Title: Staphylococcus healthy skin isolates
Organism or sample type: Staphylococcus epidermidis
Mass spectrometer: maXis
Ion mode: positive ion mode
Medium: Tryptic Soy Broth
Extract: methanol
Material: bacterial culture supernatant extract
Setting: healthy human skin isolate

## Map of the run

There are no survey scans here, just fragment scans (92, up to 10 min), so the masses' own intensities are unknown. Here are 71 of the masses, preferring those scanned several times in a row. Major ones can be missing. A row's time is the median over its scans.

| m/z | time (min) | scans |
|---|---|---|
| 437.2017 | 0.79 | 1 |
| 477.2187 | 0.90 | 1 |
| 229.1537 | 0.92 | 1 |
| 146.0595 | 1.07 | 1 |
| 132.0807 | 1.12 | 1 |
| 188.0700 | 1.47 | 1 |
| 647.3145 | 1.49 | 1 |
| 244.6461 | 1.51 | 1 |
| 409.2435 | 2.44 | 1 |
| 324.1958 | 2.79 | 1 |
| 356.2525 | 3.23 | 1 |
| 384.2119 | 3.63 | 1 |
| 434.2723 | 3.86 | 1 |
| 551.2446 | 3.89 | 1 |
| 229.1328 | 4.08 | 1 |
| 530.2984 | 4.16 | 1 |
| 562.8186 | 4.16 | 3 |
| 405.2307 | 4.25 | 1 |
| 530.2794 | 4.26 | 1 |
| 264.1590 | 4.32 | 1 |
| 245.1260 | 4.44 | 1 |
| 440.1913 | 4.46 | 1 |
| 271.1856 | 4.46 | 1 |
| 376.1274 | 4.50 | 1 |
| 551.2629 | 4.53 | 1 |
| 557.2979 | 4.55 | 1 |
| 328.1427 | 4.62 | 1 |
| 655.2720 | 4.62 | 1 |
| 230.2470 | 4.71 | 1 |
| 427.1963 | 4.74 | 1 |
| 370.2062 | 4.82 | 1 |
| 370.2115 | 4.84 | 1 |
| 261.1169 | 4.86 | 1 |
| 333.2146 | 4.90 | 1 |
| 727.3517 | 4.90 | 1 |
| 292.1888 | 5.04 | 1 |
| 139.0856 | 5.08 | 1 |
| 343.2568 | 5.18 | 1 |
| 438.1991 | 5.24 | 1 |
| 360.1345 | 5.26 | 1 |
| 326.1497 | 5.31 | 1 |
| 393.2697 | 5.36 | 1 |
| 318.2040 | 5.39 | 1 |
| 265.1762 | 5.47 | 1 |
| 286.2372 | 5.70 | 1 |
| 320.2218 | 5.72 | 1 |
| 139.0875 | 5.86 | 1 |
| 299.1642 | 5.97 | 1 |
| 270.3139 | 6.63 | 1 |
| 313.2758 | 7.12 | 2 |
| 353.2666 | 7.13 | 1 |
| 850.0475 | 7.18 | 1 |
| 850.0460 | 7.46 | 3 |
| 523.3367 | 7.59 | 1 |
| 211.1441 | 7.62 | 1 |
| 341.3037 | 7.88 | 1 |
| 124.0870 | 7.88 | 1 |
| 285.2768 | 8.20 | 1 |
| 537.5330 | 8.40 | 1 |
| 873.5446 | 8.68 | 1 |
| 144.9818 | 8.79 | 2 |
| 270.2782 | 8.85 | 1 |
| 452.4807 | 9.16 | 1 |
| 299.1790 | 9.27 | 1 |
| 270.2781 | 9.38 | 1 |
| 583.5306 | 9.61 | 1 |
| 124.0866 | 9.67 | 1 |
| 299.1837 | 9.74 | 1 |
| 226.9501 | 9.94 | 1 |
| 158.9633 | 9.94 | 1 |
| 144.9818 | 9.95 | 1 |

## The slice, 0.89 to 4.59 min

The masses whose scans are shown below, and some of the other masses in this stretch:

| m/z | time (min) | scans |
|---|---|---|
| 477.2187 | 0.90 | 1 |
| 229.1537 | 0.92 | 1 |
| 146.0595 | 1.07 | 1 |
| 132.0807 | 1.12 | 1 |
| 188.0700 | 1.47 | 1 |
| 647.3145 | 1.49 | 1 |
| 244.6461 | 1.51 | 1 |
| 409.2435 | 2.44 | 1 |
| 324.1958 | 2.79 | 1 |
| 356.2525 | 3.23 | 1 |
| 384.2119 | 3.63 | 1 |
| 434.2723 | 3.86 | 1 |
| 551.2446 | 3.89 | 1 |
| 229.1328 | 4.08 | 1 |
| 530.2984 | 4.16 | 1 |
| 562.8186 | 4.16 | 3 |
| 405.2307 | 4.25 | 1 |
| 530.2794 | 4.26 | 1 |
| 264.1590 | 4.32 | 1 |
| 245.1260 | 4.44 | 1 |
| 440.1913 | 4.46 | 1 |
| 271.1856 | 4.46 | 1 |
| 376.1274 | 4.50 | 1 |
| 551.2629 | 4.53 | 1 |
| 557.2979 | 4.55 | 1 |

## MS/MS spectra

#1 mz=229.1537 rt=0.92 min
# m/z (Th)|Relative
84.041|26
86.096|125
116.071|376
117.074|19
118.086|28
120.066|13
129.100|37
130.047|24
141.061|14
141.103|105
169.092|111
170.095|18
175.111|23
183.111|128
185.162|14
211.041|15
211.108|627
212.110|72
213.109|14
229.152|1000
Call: Ion formula probably C11H21N2O3+.

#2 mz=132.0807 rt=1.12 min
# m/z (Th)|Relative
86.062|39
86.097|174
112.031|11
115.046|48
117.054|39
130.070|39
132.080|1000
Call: Ion formula probably C9H10N+.

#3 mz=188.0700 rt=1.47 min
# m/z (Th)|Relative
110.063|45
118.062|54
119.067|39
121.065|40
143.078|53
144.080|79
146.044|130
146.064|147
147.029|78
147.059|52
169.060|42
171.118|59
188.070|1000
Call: The ion is C11H10NO2+.

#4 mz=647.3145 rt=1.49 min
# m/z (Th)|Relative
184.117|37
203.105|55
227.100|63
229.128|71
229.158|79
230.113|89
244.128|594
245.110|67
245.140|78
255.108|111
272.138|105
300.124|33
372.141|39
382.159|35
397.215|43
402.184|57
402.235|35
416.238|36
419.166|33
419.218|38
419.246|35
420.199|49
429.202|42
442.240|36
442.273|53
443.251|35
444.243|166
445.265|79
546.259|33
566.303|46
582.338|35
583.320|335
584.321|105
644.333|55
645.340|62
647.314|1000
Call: Ion formula probably C26H47N8O9S+. This scan alone may not settle the call.
Assigned peaks: 229.158: C16H21O+; 546.259: C23H40N5O8S+ loss of C3H7N3O; 647.314: C26H47N8O9S+ precursor

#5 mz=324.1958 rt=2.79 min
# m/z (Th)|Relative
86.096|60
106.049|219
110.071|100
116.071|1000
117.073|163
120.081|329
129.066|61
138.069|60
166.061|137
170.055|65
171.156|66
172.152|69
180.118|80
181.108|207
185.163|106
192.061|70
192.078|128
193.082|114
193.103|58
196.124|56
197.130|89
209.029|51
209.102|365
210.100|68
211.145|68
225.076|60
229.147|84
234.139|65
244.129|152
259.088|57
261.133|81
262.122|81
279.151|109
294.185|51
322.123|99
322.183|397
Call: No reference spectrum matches. No formula scored well. By mass alone: 116.071 C5H10NO2+, 106.049 C3H8NO3+, 86.096 C5H12N+.

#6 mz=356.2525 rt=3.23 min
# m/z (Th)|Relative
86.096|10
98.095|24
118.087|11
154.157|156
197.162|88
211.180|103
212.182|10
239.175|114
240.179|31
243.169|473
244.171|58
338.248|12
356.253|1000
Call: Ion C18H34N3O4+, likely [M+H]+ of C18H33N3O4; structure open. Class: Carboxylic acids and derivatives. This scan alone may not settle the call.
Assigned peaks: 98.095: C6H12N+; 154.157: C10H20N+; 197.162: C11H21N2O+ loss of C7H13NO3; 211.180: C12H23N2O+ loss of C6H11NO3; 239.175: C13H23N2O2+ loss of C5H11NO2; 243.169: C12H23N2O3+ loss of C6H11NO; 356.253: C18H34N3O4+ precursor

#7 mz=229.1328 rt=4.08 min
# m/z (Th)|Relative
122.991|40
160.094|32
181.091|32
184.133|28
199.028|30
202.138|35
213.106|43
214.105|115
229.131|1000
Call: The ion is C14H17N2O+. This scan alone may not settle the call.

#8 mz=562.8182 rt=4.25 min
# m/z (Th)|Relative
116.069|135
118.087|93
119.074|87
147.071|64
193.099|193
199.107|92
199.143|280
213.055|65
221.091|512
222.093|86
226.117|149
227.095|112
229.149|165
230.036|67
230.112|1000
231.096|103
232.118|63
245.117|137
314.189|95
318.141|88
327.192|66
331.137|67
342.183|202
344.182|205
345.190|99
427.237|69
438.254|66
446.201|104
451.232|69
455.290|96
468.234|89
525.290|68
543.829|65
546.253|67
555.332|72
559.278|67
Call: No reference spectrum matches. No formula scored well. By mass alone: 118.087 C5H12NO2+, 116.069 C5H10NO2+.

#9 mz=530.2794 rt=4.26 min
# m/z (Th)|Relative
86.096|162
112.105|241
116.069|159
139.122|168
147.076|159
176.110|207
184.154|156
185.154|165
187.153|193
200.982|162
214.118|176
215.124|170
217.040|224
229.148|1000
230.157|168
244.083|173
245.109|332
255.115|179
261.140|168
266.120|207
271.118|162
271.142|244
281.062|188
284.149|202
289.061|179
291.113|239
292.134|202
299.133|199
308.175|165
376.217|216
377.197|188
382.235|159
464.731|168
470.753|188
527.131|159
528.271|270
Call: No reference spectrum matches. No formula scored well. By mass alone: 116.069 C5H10NO2+, 86.096 C5H12N+.

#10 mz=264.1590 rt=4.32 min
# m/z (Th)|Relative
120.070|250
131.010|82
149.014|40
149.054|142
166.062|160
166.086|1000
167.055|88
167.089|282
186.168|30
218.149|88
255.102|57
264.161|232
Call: Ion C15H22NO3+, likely [M+H]+ of C15H21NO3; structure open. Class: Carboxylic acids and derivatives. This scan alone may not settle the call.
Chance of each structure for C15H21NO3 [M+H]+: Phe-C6:0, CCCCCC(=O)NC(Cc1ccccc1)C(=O)O (0.25); 2-(4-methylpentanoylamino)-3-phenylpropanoic acid, CC(C)CCC(=O)NC(Cc1ccccc1)C(=O)O (0.06); not listed (0.69)
Assigned peaks: 166.086: C9H12NO2+ loss of C6H10O; 264.161: C15H22NO3+ precursor

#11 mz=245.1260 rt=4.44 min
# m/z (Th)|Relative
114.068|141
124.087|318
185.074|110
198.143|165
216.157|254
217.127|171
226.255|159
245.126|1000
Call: Ion formula probably C14H17N2O2+. This scan alone may not settle the call.

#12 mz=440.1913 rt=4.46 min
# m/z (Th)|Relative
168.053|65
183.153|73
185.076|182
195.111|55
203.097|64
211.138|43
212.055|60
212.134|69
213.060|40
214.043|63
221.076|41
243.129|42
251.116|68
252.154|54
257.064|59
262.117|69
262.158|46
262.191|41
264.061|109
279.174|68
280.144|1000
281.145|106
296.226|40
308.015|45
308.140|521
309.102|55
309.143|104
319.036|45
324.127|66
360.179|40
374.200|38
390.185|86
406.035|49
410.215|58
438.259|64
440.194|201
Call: Ion C22H26N5O5+, likely [M+H]+ of C22H25N5O5; structure open. This scan alone may not settle the call.
Chance of each structure for C22H25N5O5 [M+H]+: CC(C)CC(NC(=O)c1cc2c(cn1)[nH]c1ccccc12)C(=O)NC(CC(N)=O)C(=O)O (in silico) (0.13); not listed (0.87)
Assigned peaks: 195.111: C10H15N2O2+; 257.064: C12H9N4O3+ loss of C10H17NO2; 262.117: C13H16N3O3+ loss of C9H10N2O2; 262.158: C19H20N+ loss of C3H6N4O5; 264.061: C11H10N3O5+ loss of C11H16N2; 280.144: C17H18N3O+ loss of C5H8N2O4; 308.140: C18H18N3O2+ loss of C4H8N2O3; 309.102: C21H13N2O+; 440.194: C22H26N5O5+ precursor

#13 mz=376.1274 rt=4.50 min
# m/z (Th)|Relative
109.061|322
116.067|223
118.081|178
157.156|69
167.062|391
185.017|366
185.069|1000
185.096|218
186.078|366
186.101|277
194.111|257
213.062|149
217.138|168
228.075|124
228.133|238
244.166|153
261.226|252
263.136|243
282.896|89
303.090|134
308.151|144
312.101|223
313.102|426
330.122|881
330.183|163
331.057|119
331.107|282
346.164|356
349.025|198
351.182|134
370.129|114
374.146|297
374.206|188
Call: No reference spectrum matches. No formula scored well. Precursor loses CH3NO to 331.107, CH2O2 to 330.122.

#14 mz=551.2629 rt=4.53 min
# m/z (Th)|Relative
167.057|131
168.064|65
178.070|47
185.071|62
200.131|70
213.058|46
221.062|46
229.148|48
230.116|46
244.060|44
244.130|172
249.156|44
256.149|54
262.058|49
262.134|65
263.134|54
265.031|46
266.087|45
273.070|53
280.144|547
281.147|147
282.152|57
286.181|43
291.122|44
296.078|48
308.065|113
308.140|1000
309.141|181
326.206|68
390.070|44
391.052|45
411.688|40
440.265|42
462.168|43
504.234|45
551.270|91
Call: Ion C28H35N6O6+, likely [M+H]+ of C28H34N6O6; structure open. Class: Carboxylic acids and derivatives. This scan alone may not settle the call.
Assigned peaks: 167.057: C6H7N4O2+; 185.071: C11H9N2O+; 230.116: C14H16NO2+; 244.130: C10H18N3O4+; 249.156: C9H21N4O4+; 256.149: C8H22N3O6+; 262.134: C17H16N3+; 263.134: C9H19N4O5+; 265.031: C8H5N6O5+; 266.087: C10H12N5O4+; 280.144: C17H18N3O+; 286.181: C18H24NO2+; 462.168: C25H24N3O6+ loss of C3H11N3

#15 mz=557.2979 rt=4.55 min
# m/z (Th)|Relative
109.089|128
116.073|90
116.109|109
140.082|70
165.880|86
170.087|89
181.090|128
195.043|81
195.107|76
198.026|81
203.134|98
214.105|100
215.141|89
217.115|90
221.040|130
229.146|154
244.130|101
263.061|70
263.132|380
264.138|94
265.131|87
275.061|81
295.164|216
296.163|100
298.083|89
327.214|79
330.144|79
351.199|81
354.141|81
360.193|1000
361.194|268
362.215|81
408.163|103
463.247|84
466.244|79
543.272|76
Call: Ion C29H41N4O7+, likely [M+H]+ of C29H40N4O7; structure open. This scan alone may not settle the call.
Assigned peaks: 140.082: C6H10N3O+; 195.043: C13H7O2+; 195.107: C5H15N4O4+; 215.141: C15H19O+; 229.146: C13H17N4+; 263.132: C9H19N4O5+; 330.144: C17H20N3O4+; 362.215: C17H32NO7+ loss of C12H9N3; 463.247: C24H35N2O7+ loss of C5H6N2

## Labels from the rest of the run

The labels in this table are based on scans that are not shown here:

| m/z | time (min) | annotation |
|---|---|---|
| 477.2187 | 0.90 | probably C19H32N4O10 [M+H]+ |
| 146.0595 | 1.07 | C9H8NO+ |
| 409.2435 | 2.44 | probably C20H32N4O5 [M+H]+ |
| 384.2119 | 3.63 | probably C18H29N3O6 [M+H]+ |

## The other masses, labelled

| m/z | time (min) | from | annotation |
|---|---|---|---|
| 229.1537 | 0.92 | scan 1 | tentatively C11H21N2O3+ |
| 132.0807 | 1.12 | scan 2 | tentatively C9H10N+ |
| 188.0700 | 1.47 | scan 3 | probably C11H10NO2+ |
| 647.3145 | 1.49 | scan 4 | tentatively C26H47N8O9S+ |
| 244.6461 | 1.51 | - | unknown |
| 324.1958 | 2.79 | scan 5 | unknown |
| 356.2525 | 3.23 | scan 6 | probably C18H33N3O4 [M+H]+ |
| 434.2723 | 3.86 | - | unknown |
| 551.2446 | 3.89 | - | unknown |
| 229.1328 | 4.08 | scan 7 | probably C14H17N2O+ |
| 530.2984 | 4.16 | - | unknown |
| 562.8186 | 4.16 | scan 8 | unknown |
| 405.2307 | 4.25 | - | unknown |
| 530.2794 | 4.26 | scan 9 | unknown |
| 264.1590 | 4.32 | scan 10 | probably C15H21NO3 [M+H]+ |
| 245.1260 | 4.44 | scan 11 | tentatively C14H17N2O2+ |
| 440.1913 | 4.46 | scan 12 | probably C22H25N5O5 [M+H]+ |
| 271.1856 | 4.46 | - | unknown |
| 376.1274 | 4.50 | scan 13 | unknown |
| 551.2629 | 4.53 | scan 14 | probably C28H34N6O6 [M+H]+ |
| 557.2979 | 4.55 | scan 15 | probably C29H40N4O7 [M+H]+ |